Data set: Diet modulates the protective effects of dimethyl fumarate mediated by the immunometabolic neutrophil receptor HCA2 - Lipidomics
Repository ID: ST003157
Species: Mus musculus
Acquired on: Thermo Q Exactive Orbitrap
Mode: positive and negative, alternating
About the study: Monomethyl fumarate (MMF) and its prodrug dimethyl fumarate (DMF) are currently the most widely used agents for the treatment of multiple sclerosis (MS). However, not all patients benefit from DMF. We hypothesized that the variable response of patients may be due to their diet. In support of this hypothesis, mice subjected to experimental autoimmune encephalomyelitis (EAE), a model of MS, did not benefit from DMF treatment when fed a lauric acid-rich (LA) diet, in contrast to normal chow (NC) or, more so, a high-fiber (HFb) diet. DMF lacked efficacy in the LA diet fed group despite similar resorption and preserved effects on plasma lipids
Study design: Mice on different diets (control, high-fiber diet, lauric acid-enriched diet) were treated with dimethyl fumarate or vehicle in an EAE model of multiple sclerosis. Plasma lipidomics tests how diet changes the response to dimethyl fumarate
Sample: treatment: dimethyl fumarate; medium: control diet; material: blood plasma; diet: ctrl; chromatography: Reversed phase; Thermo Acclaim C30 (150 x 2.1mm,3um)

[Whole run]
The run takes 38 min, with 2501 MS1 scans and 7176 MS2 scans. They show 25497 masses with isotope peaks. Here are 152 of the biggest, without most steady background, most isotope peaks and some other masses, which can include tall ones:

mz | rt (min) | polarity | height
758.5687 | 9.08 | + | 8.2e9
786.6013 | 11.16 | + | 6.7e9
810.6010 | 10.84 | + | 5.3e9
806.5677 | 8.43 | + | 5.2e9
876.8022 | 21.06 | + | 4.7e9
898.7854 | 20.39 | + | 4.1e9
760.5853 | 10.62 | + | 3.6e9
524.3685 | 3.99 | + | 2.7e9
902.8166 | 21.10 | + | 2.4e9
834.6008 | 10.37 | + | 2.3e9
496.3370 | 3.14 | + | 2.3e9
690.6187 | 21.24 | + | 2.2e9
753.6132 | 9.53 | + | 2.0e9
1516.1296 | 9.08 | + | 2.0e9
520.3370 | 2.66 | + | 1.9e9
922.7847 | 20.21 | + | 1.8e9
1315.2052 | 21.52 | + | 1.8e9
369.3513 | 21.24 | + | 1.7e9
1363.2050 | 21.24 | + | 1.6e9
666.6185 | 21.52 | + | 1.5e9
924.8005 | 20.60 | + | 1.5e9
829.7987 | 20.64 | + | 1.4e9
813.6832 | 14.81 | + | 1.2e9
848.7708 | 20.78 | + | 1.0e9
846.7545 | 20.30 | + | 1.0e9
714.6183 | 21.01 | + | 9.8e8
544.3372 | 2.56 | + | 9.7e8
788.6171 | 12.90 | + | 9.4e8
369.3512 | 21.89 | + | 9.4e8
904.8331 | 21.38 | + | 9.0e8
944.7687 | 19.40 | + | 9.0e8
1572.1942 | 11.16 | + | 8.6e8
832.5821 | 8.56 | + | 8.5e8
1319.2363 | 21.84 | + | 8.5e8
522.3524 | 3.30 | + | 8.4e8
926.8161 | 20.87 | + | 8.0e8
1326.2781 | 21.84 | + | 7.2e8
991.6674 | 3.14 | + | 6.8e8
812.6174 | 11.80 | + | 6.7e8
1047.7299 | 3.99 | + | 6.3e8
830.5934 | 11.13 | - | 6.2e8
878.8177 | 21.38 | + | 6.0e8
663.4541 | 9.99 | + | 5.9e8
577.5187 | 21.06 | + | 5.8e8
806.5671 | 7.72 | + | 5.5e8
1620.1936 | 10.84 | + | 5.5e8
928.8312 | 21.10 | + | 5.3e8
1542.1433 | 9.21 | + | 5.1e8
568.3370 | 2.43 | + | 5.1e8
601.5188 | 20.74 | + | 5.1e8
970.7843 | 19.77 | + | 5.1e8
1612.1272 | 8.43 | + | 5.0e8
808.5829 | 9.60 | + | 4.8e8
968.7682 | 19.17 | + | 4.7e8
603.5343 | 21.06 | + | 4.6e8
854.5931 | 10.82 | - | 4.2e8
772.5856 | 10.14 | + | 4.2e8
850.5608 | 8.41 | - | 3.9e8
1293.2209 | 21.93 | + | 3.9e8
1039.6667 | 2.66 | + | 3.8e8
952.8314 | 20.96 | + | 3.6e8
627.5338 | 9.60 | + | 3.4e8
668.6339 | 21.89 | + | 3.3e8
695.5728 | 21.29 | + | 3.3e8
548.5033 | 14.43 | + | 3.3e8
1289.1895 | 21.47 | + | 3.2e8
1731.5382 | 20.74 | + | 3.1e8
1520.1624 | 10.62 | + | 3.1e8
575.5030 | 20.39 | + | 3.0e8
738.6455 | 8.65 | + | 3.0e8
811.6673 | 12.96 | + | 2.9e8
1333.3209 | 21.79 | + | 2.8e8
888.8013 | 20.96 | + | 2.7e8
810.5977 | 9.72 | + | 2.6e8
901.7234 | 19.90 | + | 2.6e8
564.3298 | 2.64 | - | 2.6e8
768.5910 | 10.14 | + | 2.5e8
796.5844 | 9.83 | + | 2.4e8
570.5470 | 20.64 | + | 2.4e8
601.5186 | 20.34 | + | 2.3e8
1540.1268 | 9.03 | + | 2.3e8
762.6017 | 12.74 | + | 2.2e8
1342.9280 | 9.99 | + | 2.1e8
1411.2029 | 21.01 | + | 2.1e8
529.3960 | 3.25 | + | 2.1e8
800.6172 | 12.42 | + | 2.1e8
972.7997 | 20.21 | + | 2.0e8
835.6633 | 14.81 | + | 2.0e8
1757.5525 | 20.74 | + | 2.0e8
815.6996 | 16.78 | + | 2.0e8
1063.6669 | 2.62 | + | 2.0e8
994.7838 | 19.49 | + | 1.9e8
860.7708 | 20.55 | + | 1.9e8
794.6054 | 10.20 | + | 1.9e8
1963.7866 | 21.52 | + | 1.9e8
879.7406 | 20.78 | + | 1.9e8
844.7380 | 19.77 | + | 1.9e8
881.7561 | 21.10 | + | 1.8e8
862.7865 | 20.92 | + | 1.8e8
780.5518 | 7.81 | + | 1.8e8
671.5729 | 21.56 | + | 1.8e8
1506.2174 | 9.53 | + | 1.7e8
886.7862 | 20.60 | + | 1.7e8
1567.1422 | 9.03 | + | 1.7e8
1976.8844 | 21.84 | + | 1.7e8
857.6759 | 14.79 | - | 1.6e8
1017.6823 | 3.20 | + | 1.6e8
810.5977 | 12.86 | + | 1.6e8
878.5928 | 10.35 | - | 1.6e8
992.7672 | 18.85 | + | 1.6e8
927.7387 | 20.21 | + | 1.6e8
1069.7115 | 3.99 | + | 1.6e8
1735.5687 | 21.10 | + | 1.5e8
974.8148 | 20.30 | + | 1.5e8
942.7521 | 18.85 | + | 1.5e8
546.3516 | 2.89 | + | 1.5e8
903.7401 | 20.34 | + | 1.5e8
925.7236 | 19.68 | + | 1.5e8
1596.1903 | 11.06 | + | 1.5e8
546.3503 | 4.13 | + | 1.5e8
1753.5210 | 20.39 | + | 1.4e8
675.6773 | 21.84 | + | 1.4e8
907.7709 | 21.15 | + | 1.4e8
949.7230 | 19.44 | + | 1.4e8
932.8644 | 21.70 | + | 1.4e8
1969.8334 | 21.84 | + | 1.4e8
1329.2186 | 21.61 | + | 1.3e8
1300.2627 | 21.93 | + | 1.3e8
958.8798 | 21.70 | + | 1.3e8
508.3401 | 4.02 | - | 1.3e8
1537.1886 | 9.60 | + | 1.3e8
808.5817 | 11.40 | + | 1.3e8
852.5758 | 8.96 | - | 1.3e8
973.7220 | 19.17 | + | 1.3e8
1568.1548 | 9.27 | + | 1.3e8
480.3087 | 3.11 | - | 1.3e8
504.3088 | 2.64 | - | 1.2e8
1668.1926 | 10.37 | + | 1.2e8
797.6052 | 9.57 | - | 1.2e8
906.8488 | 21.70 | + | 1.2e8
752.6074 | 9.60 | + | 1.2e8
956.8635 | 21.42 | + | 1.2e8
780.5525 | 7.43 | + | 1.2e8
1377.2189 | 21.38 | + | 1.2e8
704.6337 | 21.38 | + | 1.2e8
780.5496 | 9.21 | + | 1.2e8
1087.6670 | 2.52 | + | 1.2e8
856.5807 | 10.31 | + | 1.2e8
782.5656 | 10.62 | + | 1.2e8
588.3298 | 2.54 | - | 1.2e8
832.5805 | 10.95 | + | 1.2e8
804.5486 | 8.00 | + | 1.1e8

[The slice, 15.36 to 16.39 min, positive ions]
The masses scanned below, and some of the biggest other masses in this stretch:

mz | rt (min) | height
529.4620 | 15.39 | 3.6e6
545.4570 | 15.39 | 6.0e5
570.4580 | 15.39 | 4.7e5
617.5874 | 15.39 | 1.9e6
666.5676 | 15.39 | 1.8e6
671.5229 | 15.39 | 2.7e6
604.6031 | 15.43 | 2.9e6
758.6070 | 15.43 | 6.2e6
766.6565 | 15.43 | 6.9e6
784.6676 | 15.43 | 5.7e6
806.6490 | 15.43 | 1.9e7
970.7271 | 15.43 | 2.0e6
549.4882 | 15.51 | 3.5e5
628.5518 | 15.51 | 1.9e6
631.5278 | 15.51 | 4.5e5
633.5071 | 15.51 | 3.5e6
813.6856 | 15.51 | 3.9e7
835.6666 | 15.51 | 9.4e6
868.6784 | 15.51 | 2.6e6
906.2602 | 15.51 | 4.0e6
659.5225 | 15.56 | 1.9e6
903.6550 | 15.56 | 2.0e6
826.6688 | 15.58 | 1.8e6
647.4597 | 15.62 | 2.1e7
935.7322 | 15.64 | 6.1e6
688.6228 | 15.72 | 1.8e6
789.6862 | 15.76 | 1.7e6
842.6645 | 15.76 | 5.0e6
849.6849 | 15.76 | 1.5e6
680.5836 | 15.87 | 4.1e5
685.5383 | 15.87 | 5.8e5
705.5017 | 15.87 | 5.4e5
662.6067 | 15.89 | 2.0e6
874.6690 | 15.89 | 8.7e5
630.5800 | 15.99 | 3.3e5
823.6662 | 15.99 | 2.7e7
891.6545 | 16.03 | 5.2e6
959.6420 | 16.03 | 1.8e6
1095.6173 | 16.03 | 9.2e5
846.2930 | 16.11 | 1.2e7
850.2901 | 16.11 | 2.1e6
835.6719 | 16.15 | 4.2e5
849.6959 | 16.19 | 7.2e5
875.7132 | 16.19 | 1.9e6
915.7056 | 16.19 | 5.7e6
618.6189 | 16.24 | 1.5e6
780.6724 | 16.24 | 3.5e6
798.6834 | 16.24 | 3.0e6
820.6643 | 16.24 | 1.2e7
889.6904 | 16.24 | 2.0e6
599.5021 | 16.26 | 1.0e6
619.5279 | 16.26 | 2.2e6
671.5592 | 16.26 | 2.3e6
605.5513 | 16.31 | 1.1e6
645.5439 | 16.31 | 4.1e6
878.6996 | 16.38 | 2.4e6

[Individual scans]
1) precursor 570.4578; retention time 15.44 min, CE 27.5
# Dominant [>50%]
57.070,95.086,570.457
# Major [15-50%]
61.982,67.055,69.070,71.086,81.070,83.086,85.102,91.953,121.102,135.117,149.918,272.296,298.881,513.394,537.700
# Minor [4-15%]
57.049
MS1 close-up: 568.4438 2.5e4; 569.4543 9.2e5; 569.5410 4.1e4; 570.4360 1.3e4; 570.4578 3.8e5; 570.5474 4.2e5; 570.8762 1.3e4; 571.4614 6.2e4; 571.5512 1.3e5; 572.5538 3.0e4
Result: By mass alone: 135.117 C10H15+, 121.102 C9H13+, 95.086 C7H11+, 85.102 C6H13+, 83.086 C6H11+, 81.070 C6H9+, 71.086 C5H11+, 69.070 C5H9+, 67.055 C5H7+, 57.070 C4H9+. The spectrum may be mixed.

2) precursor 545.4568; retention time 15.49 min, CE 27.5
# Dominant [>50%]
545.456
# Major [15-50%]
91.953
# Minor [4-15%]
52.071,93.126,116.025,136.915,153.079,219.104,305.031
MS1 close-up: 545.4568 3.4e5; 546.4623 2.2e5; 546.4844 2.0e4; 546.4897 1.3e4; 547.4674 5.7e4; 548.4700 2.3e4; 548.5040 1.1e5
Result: Ion formula probably C33H62NaO4+. Another ion of the same compound would help confirm this.

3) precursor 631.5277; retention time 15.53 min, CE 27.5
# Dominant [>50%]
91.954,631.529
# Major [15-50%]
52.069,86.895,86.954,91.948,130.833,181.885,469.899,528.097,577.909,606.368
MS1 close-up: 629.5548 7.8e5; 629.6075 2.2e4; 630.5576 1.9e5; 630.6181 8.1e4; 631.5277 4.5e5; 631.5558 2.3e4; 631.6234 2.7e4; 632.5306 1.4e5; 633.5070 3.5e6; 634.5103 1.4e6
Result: Likely inorganic or metal-containing ion. Estimated probability 0.65.

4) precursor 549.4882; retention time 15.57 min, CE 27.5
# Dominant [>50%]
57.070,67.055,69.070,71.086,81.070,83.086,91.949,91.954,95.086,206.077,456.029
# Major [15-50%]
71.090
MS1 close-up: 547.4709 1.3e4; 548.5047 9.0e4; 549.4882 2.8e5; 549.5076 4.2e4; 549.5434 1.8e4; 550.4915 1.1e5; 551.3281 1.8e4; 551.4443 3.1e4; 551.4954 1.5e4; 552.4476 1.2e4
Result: Ion formula probably C35H65O4+. The call may need more than this one scan. Estimated probability 0.78.
Assigned peaks: 57.070: C4H9+; 67.055: C5H7+; 69.070: C5H9+; 71.086: C5H11+; 81.070: C6H9+; 83.086: C6H11+; 95.086: C7H11+

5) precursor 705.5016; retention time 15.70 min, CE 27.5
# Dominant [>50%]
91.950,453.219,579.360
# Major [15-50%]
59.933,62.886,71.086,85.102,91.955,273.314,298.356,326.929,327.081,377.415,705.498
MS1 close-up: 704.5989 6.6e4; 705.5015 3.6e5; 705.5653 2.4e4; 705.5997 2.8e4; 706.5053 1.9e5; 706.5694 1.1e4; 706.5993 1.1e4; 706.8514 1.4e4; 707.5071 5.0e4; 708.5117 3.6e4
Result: Ion formula probably C45H70O4P+. Estimated probability 0.55.
Possible structures for C45H69O4P [M+H]+ (probability): tris(2-nonylphenyl) phosphate, CCCCCCCCCc1ccccc1OP(=O)(Oc1ccccc1CCCCCCCCC)Oc1ccccc1CCCCCCCCC 0.29; tris(4-nonylphenyl) phosphate, CCCCCCCCCc1ccc(OP(=O)(Oc2ccc(CCCCCCCCC)cc2)Oc2ccc(CCCCCCCCC)cc2)cc1 0.07; (3-nonylphenyl) bis(4-nonylphenyl) phosphate, CCCCCCCCCc1ccc(OP(=O)(Oc2ccc(CCCCCCCCC)cc2)Oc2cccc(CCCCCCCCC)c2)cc1 0.04; other 0.60
Assigned peaks: 71.086: C5H11+; 85.102: C6H13+; 377.415: C27H53+; 453.219: C27H34O4P+; 579.360: C36H52O4P+ loss of C9H18; 705.498: precursor

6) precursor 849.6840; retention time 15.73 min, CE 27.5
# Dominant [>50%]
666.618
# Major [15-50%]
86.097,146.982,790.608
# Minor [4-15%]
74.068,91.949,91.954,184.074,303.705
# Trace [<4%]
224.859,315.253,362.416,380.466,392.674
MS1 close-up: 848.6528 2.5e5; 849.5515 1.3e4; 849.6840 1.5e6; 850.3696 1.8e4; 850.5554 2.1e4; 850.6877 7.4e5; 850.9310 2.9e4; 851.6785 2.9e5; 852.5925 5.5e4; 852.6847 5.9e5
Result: [M+Na]+ of SM 43:2;O2, C48H95N2O6P. A better scan would help confirm this. Estimated probability 0.91.
Assigned peaks: 86.097: C5H12N+; 146.982: C2H5NaO4P+; 790.608: C45H86NNaO6P+ loss of C3H9N

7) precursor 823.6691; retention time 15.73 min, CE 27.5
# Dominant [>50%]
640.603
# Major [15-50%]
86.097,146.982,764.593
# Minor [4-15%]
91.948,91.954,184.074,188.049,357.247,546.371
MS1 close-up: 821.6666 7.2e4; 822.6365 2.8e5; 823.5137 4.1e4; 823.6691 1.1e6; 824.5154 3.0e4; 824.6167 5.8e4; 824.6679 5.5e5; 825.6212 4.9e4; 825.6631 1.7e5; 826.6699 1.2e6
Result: Likely formula C46H93N2O6P ([M+Na]+, ion C46H93N2NaO6P+). Estimated probability 0.83. Class: Sphingolipids. A better scan would help confirm this.
Assigned peaks: 86.097: C5H12N+; 146.982: C2H5NaO4P+; 764.593: C43H84NNaO6P+ loss of C3H9N

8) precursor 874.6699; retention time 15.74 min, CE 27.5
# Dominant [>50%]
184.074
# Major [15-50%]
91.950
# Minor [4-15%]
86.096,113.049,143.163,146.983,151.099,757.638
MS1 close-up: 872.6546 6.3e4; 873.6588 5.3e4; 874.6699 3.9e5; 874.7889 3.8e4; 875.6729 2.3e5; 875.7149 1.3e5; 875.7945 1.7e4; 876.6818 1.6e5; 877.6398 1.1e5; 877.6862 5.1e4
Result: Likely the lipid PC O-44:7 (C52H92NO7P, [M+H]+). Estimated probability 0.89.
Assigned peaks: 86.096: C5H12N+; 184.074: C5H15NO4P+

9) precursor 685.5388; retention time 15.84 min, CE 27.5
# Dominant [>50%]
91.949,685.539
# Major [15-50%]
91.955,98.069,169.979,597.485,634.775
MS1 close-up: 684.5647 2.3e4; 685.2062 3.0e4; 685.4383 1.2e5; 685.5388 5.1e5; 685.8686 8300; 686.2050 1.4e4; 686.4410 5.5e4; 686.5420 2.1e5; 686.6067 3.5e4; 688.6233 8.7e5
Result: Ion formula probably C41H74NaO6+. Another ion of the same compound would help confirm this.

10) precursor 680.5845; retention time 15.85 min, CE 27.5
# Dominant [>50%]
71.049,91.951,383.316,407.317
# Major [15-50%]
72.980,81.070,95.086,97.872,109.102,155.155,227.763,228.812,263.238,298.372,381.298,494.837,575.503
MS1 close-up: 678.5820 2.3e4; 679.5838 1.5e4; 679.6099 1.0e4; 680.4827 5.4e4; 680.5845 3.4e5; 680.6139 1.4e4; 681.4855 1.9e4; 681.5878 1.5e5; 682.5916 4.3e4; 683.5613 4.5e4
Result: Ion formula probably C41H78NO6+.
Assigned peaks: 71.049: C4H7O+; 81.070: C6H9+; 95.086: C7H11+; 109.102: C8H13+; 263.238: C18H31O+; 383.316: C23H43O4+; 407.317: C25H43O4+; 575.503: C37H67O4+ loss of C4H11NO2

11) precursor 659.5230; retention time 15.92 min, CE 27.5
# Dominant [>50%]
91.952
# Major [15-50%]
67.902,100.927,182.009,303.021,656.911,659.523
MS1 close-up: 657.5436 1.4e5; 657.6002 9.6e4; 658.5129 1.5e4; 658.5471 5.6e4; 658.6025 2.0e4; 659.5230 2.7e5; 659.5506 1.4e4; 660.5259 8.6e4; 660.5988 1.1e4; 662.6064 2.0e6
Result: Likely inorganic or metal-containing ion. Estimated probability 0.65.

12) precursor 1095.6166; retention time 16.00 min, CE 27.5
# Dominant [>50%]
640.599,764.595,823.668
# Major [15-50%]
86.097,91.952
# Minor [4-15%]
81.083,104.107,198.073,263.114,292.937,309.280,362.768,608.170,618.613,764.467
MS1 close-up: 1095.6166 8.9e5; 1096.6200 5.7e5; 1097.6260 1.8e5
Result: By mass alone: 104.107 C5H14NO+, 86.097 C5H12N+.

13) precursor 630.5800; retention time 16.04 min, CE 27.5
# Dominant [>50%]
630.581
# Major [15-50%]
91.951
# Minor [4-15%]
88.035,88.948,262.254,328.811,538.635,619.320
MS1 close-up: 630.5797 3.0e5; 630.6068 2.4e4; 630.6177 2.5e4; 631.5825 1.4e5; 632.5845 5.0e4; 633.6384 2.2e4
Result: Likely inorganic or metal-containing ion. Estimated probability 0.65.

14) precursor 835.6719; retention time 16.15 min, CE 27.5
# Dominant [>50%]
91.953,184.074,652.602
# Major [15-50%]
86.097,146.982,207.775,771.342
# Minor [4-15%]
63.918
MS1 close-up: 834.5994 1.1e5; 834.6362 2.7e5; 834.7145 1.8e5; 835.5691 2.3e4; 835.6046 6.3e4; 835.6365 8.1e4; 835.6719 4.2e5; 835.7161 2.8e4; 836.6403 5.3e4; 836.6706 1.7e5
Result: Likely formula C47H93N2O6P ([M+Na]+, ion C47H93N2NaO6P+). Estimated probability 0.95. Class: Sphingolipids.
Assigned peaks: 86.097: C5H12N+

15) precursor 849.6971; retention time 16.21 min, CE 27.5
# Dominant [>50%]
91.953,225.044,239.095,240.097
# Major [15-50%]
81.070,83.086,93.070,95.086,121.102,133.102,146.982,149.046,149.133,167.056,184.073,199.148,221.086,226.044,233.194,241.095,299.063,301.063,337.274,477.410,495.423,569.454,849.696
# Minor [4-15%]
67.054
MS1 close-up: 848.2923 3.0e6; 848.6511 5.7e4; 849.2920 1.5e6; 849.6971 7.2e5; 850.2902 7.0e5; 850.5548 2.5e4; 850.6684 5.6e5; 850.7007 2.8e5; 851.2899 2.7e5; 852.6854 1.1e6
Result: Ion formula probably C53H94NaO6+. The call may need more than this one scan. Estimated probability 0.63. The spectrum may be mixed.
Assigned peaks: 67.054: C5H7+; 81.070: C6H9+; 83.086: C6H11+; 93.070: C7H9+; 95.086: C7H11+; 121.102: C9H13+; 133.102: C10H13+; 149.046: C5H9O5+; 149.133: C11H17+; 167.056: C5H11O6+; 199.148: C15H19+; 849.696: precursor

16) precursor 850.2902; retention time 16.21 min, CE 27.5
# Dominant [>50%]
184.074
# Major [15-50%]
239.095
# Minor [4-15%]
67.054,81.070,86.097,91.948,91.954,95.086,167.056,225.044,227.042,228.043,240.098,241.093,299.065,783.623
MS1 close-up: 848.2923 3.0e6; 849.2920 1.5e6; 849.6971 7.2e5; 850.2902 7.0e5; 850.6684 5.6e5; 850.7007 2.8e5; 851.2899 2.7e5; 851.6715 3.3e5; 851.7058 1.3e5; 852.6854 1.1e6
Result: By mass alone: 95.086 C7H11+, 86.097 C5H12N+, 81.070 C6H9+. The spectrum may be mixed.

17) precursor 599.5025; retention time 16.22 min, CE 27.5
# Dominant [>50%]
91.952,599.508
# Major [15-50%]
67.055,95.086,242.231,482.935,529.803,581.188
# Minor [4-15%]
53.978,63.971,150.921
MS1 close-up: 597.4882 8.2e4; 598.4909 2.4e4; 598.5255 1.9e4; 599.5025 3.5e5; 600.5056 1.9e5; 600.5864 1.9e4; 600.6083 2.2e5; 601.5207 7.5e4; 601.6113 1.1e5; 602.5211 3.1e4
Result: By mass alone: 95.086 C7H11+, 67.055 C5H7+.

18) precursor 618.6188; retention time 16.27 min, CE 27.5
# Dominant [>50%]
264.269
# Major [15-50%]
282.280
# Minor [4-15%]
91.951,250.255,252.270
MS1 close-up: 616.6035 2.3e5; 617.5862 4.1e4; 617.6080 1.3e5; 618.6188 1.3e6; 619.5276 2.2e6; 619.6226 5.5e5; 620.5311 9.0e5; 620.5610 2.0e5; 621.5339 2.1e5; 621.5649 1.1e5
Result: Level 3: Cer 18:1;O2/23:0 | C41H81NO3 | [M+H-H2O]+.
Assigned peaks: 250.255: C17H32N+; 252.270: C17H34N+; 264.269: C18H34N+; 282.280: C18H36NO+

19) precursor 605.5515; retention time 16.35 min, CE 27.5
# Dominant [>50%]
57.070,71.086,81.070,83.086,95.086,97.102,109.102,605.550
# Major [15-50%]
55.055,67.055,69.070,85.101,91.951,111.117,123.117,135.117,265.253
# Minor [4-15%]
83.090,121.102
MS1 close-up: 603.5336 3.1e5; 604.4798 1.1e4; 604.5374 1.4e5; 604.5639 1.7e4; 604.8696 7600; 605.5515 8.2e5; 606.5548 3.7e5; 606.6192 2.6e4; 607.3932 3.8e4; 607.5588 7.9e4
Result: Likely formula C39H74O5 ([M+H-H2O]+, ion C39H73O4+). Estimated probability 0.93.
Assigned peaks: 55.055: C4H7+; 57.070: C4H9+; 67.055: C5H7+; 69.070: C5H9+; 71.086: C5H11+; 81.070: C6H9+; 83.086: C6H11+; 85.101: C6H13+; 95.086: C7H11+; 97.102: C7H13+; 109.102: C8H13+; 111.117: C8H15+; 121.102: C9H13+; 123.117: C9H15+; 135.117: C10H15+; 265.253: C18H33O+; 605.550: precursor

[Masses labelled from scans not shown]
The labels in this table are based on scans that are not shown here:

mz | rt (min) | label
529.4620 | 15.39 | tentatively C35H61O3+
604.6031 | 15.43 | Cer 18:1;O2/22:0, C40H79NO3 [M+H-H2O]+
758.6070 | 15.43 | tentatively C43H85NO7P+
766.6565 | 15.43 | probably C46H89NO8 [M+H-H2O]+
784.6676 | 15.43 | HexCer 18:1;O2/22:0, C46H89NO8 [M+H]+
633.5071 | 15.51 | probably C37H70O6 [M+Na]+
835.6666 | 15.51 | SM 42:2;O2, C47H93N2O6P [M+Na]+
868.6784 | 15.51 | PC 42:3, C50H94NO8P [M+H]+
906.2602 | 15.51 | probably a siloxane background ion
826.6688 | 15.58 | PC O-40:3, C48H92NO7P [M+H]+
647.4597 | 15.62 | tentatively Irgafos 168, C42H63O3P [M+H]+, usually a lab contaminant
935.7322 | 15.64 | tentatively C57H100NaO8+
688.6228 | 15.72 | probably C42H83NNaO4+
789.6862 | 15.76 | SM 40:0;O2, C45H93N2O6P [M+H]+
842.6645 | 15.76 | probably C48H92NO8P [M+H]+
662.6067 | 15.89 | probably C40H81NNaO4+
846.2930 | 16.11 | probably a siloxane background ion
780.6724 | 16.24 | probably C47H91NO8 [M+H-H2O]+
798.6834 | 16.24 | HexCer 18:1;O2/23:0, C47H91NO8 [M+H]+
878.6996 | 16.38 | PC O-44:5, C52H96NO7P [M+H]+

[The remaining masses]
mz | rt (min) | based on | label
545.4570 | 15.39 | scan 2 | tentatively C33H62NaO4+
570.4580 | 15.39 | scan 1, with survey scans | probably an isotope peak of 569.4545
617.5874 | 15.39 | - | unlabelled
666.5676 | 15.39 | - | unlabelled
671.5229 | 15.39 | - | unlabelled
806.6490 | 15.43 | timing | probably [M+Na]+ of the molecule that gives 784.6676 (HexCer 18:1;O2/22:0)
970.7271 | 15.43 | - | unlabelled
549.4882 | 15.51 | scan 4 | tentatively C35H65O4+
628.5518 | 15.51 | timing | probably [M+NH4]+ of the molecule that gives 633.5071 (C37H70O6)
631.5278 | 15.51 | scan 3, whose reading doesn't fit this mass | unlabelled
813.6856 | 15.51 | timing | probably [M+H]+ of the molecule that gives 835.6666 (SM 42:2;O2)
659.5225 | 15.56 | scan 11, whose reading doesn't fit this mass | unlabelled
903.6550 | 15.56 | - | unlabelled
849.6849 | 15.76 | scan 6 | likely SM 43:2;O2, C48H95N2O6P [M+Na]+
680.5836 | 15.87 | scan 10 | tentatively C41H78NO6+
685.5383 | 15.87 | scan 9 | tentatively C41H74NaO6+
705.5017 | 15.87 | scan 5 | tentatively C45H70O4P+
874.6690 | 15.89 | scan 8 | likely PC O-44:7, C52H92NO7P [M+H]+
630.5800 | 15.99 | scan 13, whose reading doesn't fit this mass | unlabelled
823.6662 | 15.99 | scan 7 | probably C46H93N2O6P [M+Na]+
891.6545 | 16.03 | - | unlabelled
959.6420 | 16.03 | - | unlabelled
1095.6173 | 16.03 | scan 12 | unlabelled
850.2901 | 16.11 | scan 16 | unlabelled
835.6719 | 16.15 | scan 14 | probably C47H93N2O6P [M+Na]+
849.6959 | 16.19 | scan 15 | tentatively C53H94NaO6+ (the spectrum may be mixed)
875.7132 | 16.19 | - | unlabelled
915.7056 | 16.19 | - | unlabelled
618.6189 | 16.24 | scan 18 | Cer 18:1;O2/23:0, C41H81NO3 [M+H-H2O]+
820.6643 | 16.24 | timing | probably [M+Na]+ of the molecule that gives 798.6834 (HexCer 18:1;O2/23:0)
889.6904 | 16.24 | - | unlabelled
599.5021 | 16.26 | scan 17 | unlabelled
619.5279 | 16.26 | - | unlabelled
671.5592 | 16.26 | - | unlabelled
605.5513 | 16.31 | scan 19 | probably C39H74O5 [M+H-H2O]+
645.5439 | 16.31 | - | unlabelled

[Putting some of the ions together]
- At 15.43 min, 2 masses probably come from one molecule, HexCer 18:1;O2/22:0 (C46H89NO8): 784.6676 [M+H]+ and 806.6490 [M+Na]+.
- At 15.51 min, 2 masses probably come from one molecule, SM 42:2;O2 (C47H93N2O6P): 835.6666 [M+Na]+ and 813.6856 [M+H]+.
- At 15.51 min, 2 masses probably come from one molecule, C37H70O6: 633.5071 [M+Na]+ and 628.5518 [M+NH4]+.
- At 16.24 min, 2 masses probably come from one molecule, HexCer 18:1;O2/23:0 (C47H91NO8): 798.6834 [M+H]+ and 820.6643 [M+Na]+.